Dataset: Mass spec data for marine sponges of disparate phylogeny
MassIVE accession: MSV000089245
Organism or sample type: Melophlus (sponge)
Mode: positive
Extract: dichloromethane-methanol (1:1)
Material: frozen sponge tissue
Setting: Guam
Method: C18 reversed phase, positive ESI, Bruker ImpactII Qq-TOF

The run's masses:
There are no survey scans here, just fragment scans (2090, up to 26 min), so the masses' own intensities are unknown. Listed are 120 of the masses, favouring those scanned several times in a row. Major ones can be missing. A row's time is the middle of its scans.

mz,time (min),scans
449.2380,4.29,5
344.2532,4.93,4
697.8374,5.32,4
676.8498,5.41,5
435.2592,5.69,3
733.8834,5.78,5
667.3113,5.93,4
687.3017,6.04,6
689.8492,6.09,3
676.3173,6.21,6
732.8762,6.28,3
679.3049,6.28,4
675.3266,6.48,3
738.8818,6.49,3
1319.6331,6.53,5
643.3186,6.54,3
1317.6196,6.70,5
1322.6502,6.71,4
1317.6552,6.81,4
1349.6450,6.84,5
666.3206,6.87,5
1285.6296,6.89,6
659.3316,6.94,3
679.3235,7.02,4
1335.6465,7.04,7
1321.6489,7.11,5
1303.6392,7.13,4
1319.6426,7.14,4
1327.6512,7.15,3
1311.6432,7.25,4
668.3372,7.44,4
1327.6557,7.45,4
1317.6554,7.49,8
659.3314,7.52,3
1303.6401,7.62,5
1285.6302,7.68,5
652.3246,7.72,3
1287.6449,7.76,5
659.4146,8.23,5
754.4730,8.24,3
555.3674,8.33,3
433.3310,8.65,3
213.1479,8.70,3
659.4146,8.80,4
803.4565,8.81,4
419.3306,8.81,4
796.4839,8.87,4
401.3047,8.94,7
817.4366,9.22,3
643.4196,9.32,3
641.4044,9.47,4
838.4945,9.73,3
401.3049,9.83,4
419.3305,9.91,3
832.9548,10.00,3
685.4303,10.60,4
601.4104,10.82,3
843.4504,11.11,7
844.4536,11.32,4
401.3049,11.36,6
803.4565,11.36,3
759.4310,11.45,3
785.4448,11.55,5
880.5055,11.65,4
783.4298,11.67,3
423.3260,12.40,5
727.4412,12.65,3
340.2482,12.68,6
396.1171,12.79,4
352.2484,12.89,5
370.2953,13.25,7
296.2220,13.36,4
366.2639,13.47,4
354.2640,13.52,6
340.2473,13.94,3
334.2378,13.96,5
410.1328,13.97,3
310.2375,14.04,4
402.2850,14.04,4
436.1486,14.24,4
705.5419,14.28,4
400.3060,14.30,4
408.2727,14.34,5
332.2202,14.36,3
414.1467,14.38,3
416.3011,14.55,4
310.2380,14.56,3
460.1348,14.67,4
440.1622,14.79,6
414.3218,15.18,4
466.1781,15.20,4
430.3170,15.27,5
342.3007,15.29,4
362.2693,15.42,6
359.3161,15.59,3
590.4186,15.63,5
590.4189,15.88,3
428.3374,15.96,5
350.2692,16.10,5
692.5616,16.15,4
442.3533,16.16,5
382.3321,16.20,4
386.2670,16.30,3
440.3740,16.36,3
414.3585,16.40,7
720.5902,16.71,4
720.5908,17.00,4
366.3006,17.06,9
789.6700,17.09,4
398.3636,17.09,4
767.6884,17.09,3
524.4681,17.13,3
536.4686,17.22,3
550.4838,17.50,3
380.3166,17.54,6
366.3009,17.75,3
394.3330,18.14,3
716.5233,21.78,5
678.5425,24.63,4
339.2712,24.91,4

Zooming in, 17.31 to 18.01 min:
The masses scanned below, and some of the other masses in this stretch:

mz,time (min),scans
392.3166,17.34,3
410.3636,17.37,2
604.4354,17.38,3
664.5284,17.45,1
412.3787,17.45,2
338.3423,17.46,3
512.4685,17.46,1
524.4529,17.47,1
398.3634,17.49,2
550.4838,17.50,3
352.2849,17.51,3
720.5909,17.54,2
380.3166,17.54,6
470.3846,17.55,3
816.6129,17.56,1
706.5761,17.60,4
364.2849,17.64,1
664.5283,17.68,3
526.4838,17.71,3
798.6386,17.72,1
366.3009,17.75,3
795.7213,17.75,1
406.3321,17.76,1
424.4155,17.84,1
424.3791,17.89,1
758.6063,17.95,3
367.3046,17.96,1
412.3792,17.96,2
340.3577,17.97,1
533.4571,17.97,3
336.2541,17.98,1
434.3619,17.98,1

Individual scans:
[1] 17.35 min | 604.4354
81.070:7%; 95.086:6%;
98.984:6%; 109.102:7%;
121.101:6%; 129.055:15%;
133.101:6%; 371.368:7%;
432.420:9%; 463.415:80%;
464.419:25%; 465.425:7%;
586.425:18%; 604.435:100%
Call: Tentative composition C32H63NO7P+.
Peaks: 604.435 precursor; 586.425 C32H61NO6P+; 463.415 C30H55O3+; 432.420 C29H54NO+; 371.368 C27H47+; 133.101 C10H13+; 129.055 C6H9O3+; 121.101 C9H13+; 109.102 C8H13+; 98.984 H4O4P+; 95.086 C7H11+; 81.070 C6H9+

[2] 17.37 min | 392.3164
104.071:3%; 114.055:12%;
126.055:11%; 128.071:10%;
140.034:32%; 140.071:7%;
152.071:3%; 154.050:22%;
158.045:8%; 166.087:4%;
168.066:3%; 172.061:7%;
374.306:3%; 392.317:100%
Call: Likely formula C24H41NO3 ([M+H]+, ion C24H42NO3+). Estimated probability 0.85.
Peaks: 392.317 precursor; 374.306 C24H40NO2+; 168.066 C8H10NO3+; 166.087 C9H12NO2+; 154.050 C7H8NO3+; 152.071 C8H10NO2+; 140.071 C7H10NO2+; 140.034 C6H6NO3+; 128.071 C6H10NO2+; 114.055 C5H8NO2+; 104.071 C4H10NO2+

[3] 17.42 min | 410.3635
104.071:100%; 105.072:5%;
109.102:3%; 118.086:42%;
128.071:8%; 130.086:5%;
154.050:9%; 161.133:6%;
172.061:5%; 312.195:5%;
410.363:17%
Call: Tentative composition C25H48NO3+. Estimated probability 0.62. Likely class: Carboxylic acids and derivatives.
Peaks: 410.363 precursor; 161.133 C12H17+; 130.086 C6H12NO2+; 128.071 C6H10NO2+; 118.086 C5H12NO2+; 104.071 C4H10NO2+

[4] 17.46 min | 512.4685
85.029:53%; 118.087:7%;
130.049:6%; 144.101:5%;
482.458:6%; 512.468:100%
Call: Tentative composition C31H62NO4+. Estimated probability 0.52. Likely class: Fatty Acyls.
Peaks: 512.468 precursor; 482.458 C30H60NO3+; 144.101 C7H14NO2+; 130.049 C5H8NO3+; 118.087 C5H12NO2+; 85.029 C4H5O2+

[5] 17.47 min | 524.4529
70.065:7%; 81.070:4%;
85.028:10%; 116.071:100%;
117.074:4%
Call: By mass alone: 116.071 C5H10NO2+, 85.028 C4H5O2+, 70.065 C4H8N+. Formula candidates: C32H62NO2S+ 0.09.

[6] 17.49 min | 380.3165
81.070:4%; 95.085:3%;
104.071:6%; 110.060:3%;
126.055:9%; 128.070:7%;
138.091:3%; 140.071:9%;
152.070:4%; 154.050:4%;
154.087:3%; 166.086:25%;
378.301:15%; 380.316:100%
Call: Likely formula C23H41NO3 ([M+H]+, ion C23H42NO3+). Estimated probability 0.95. Likely class: Pyrrolidines.
Structure candidates for C23H41NO3 [M+H]+, most likely first: CCCCC(C)CCCCCCCCCCC(O)=C1C(=O)C(C)N(C)C1=O: 0.35; CCC(C)CC(C)CCCCCCCCCCC(O)=C1C(=O)CN(C)C1=O: 0.04; CC(C)CCC(C)CCCCCCCCCCC(O)=C1C(=O)CN(C)C1=O: 0.04; other: 0.57
Peaks: 380.316 precursor; 166.086 C9H12NO2+; 154.087 C8H12NO2+; 154.050 C7H8NO3+; 152.070 C8H10NO2+; 140.071 C7H10NO2+; 138.091 C8H12NO+; 128.070 C6H10NO2+; 110.060 C6H8NO+; 104.071 C4H10NO2+; 95.085 C7H11+; 81.070 C6H9+

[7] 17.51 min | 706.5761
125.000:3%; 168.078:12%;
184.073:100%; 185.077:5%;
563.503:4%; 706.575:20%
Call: Level 3: PC O-31:0 | C39H80NO7P | [M+H]+.
Peaks: 706.575 precursor; 563.503 C36H67O4+; 184.073 C5H15NO4P+; 168.078 C5H15NO3P+

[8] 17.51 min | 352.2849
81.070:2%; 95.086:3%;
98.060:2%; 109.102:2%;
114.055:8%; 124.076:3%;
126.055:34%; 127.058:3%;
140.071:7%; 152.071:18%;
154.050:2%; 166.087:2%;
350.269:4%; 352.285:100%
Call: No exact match. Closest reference: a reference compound, CCCCCCCCCCCCCC(=O)c1c(O)c(C)n(C)c1O ([M+H]+ 338.2690), shifted by +14.0157 (+CH2). Ion C21H38NO3+, neutral C21H37NO3. Suggests one more CH2 (methylated form or homolog).
Peaks: 352.285 precursor; 166.087 C9H12NO2+; 154.050 C7H8NO3+; 152.071 C8H10NO2+; 140.071 C7H10NO2+; 124.076 C7H10NO+; 114.055 C5H8NO2+; 109.102 C8H13+; 98.060 C5H8NO+; 95.086 C7H11+; 81.070 C6H9+

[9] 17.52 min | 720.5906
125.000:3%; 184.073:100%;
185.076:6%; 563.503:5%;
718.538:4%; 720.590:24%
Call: [M+H]+ of PC O-32:0, C40H82NO7P (rule-based lipid annotation).
Peaks: 720.590 precursor; 184.073 C5H15NO4P+

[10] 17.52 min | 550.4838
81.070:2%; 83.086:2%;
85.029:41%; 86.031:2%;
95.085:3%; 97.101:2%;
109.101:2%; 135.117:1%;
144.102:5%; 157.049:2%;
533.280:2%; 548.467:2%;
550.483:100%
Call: Formula candidates: C34H64NO4+ 0.57. Assuming C34H64NO4+: assigned product ions: 157.049 C7H9O4+, 109.101 C8H13+, 97.101 C7H13+, 95.085 C7H11+, 85.029 C4H5O2+, 81.070 C6H9+.

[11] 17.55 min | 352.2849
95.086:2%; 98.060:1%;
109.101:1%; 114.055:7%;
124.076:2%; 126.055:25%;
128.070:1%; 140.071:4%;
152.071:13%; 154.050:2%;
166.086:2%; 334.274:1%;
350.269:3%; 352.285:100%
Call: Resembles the [M+H]+ spectrum of a known compound (CCCCCCCCCCCCCC(=O)c1c(O)c(C)n(C)c1O, m/z 338.2690); the precursor differs by +CH2. Formula C21H37NO3, [M+H]+. Likely change: one more CH2 (methylated form or homolog). The link is tentative.
Peaks: 352.285 precursor; 334.274 C21H36NO2+; 166.086 C9H12NO2+; 154.050 C7H8NO3+; 152.071 C8H10NO2+; 140.071 C7H10NO2+; 128.070 C6H10NO2+; 124.076 C7H10NO+; 114.055 C5H8NO2+; 109.101 C8H13+; 98.060 C5H8NO+; 95.086 C7H11+

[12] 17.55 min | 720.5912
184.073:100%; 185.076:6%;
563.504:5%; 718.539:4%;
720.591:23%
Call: ether phosphatidylcholine; PC O-32:0; C40H82NO7P; [M+H]+. Sum composition; the individual chains are not resolved.
Peaks: 720.591 precursor; 184.073 C5H15NO4P+

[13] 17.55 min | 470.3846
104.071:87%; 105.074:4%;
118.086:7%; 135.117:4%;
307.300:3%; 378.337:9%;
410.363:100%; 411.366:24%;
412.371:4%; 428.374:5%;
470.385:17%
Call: Tentative composition C27H52NO5+. Estimated probability 0.51.
Peaks: 470.385 precursor; 428.374 C25H50NO4+; 410.363 C25H48NO3+; 378.337 C24H44NO2+; 118.086 C5H12NO2+; 104.071 C4H10NO2+

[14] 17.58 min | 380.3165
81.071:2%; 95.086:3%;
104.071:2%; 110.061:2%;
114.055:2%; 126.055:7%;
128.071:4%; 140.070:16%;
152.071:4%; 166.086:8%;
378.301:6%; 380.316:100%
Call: Likely formula C23H41NO3 ([M+H]+, ion C23H42NO3+). Estimated probability 0.94. Likely class: Pyrrolidines.
Structure candidates for C23H41NO3 [M+H]+, most likely first: CCCCC(C)CCCCCCCCCCC(O)=C1C(=O)C(C)N(C)C1=O: 0.35; CCC(C)CC(C)CCCCCCCCCCC(O)=C1C(=O)CN(C)C1=O: 0.04; CC(C)CCC(C)CCCCCCCCCCC(O)=C1C(=O)CN(C)C1=O: 0.04; other: 0.57
Peaks: 380.316 precursor; 166.086 C9H12NO2+; 152.071 C8H10NO2+; 140.070 C7H10NO2+; 128.071 C6H10NO2+; 114.055 C5H8NO2+; 110.061 C6H8NO+; 104.071 C4H10NO2+; 95.086 C7H11+; 81.071 C6H9+

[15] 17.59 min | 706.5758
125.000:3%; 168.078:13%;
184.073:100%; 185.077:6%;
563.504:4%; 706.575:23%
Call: [M+H]+ of PC O-31:0, C39H80NO7P (rule-based lipid annotation).
Peaks: 706.575 precursor; 184.073 C5H15NO4P+; 168.078 C5H15NO3P+

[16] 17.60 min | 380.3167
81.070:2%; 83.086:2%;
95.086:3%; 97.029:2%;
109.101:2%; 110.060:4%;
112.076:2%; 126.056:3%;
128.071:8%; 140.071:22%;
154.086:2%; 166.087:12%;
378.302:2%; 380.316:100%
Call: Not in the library, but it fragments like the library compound (CCCCCCCCCCCCCCCC(=O)c1c(O)c(C)n(C)c1O) offset by +14.0157 = +CH2. Likely C23H41NO3, observed as [M+H]+. Probably one more CH2 (methylated form or homolog); the site is not known. The formula is firmer than the structure.
Peaks: 380.316 precursor; 166.087 C9H12NO2+; 154.086 C8H12NO2+; 140.071 C7H10NO2+; 128.071 C6H10NO2+; 112.076 C6H10NO+; 110.060 C6H8NO+; 109.101 C8H13+; 97.029 C5H5O2+; 95.086 C7H11+; 83.086 C6H11+; 81.070 C6H9+

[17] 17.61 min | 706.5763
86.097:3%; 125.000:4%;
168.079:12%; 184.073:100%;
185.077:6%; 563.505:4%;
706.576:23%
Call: Lipid: PC O-31:0 (C39H80NO7P, [M+H]+). Sum composition; the individual chains are not resolved.
Peaks: 706.576 precursor; 563.505 C36H67O4+; 184.073 C5H15NO4P+; 168.079 C5H15NO3P+

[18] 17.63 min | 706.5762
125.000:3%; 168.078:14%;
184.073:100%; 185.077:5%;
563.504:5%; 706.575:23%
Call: Level 3: PC O-31:0 | C39H80NO7P | [M+H]+.
Peaks: 706.575 precursor; 563.504 C36H67O4+; 184.073 C5H15NO4P+; 168.078 C5H15NO3P+

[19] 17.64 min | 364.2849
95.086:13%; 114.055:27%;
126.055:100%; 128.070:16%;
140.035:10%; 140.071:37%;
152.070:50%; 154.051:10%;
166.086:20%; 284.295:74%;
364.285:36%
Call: Likely formula C22H37NO3 ([M+H]+, ion C22H38NO3+). Estimated probability 0.75.
Peaks: 364.285 precursor; 166.086 C9H12NO2+; 154.051 C7H8NO3+; 152.070 C8H10NO2+; 140.071 C7H10NO2+; 140.035 C6H6NO3+; 128.070 C6H10NO2+; 114.055 C5H8NO2+; 95.086 C7H11+

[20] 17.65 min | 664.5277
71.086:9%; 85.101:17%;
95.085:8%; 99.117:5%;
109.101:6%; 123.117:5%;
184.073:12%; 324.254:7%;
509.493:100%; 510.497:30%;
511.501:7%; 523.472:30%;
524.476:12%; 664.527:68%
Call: Tentative composition C36H75NO7P+. Estimated probability 0.72. Likely class: Glycerophospholipids.
Peaks: 664.527 precursor; 523.472 C33H63O4+; 509.493 C33H65O3+; 324.254 C19H34NO3+; 184.073 C5H15NO4P+; 123.117 C9H15+; 109.101 C8H13+; 99.117 C7H15+; 95.085 C7H11+; 85.101 C6H13+; 71.086 C5H11+

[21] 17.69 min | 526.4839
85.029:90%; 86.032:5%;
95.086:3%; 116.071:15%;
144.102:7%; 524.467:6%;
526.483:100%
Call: The ion is C32H64NO4+. Estimated probability 0.99. Likely class: Fatty Acyls.
Peaks: 526.483 precursor; 144.102 C7H14NO2+; 116.071 C5H10NO2+; 85.029 C4H5O2+

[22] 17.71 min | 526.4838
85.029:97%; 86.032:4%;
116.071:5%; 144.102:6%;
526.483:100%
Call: The ion is C32H64NO4+. Estimated probability 0.99. Likely class: Fatty Acyls.
Peaks: 526.483 precursor; 144.102 C7H14NO2+; 116.071 C5H10NO2+; 85.029 C4H5O2+

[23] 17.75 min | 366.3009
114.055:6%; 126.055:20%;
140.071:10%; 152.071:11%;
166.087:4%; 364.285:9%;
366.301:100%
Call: C22H39NO3, [M+H]+: CCCCCCCCCCCCCCCC(=O)c1c(O)c(C)n(C)c1O or an isomer (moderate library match). Chain, branch and double-bond positions are not determined.
Peaks: 366.301 precursor; 166.087 C9H12NO2+; 152.071 C8H10NO2+; 140.071 C7H10NO2+; 114.055 C5H8NO2+

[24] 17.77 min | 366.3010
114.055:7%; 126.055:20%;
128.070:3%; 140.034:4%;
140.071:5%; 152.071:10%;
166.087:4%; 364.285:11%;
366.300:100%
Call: [M+H]+ of C22H39NO3; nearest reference CCCCCCCCCCCCCCCC(=O)c1c(O)c(C)n(C)c1O, or a close isomer. Chain isomers are possible.
Peaks: 366.300 precursor; 166.087 C9H12NO2+; 152.071 C8H10NO2+; 140.071 C7H10NO2+; 128.070 C6H10NO2+; 114.055 C5H8NO2+

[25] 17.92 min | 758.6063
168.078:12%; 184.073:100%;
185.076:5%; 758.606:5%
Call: Tentative composition C43H85NO7P+. Estimated probability 0.87. Likely class: Glycerophospholipids.
Peaks: 758.606 precursor; 184.073 C5H15NO4P+; 168.078 C5H15NO3P+

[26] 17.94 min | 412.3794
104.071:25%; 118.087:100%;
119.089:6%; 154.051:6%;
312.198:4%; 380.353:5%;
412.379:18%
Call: Likely formula C25H49NO3 ([M+H]+, ion C25H50NO3+). Estimated probability 0.98. Likely class: Carboxylic acids and derivatives.
Peaks: 412.379 precursor; 380.353 C24H46NO2+; 118.087 C5H12NO2+; 104.071 C4H10NO2+

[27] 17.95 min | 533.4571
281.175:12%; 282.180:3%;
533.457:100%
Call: Tentative composition C34H61O4+. Estimated probability 0.57.
Peaks: 533.457 precursor; 281.175 C16H25O4+

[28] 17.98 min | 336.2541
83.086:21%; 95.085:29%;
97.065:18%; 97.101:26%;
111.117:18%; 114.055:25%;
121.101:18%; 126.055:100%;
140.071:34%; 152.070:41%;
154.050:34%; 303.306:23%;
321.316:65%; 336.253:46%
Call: Likely formula C20H33NO3 ([M+H]+, ion C20H34NO3+). Estimated probability 0.73.
Peaks: 336.253 precursor; 154.050 C7H8NO3+; 152.070 C8H10NO2+; 140.071 C7H10NO2+; 121.101 C9H13+; 114.055 C5H8NO2+; 111.117 C8H15+; 97.101 C7H13+; 97.065 C6H9O+; 95.085 C7H11+; 83.086 C6H11+

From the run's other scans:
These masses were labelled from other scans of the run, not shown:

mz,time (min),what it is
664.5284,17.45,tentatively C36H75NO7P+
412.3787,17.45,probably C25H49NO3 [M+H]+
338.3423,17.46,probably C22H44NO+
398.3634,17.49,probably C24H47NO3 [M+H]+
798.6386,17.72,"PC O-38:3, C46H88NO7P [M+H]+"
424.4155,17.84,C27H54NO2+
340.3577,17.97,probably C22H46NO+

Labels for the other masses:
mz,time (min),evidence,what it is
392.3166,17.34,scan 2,probably C24H41NO3 [M+H]+
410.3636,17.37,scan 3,tentatively C25H48NO3+
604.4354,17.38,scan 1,tentatively C32H63NO7P+
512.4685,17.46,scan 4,tentatively C31H62NO4+
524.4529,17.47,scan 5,unassigned
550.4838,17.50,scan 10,unassigned
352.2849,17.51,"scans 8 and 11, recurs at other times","probably C21H37NO3 [M+H]+ (perhaps background, or a peak's tail)"
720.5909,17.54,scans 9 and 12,"PC O-32:0, C40H82NO7P [M+H]+"
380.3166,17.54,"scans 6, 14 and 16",probably C23H41NO3 [M+H]+
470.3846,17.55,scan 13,tentatively C27H52NO5+
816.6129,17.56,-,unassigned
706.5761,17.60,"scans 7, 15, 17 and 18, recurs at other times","PC O-31:0, C39H80NO7P [M+H]+ (perhaps background, or a peak's tail)"
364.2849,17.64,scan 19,probably C22H37NO3 [M+H]+
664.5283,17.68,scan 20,tentatively C36H75NO7P+
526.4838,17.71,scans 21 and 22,C32H64NO4+
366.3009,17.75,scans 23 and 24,"tentatively CCCCCCCCCCCCCCCC(=O)c1c(O)c(C)n(C)c1O or an isomer, C22H39NO3 [M+H]+"
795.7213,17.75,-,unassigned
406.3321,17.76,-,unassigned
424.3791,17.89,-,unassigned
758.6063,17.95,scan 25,tentatively C43H85NO7P+
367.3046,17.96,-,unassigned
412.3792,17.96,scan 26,probably C25H49NO3 [M+H]+
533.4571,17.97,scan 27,tentatively C34H61O4+
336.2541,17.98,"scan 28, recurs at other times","probably C20H33NO3 [M+H]+ (perhaps background, or a peak's tail)"
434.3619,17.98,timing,probably [M+Na]+ of the molecule that gives 412.3792 (C25H49NO3)

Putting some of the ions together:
- At 17.96 min, 2 masses probably come from one molecule, C25H49NO3: 412.3792 [M+H]+ and 434.3619 [M+Na]+.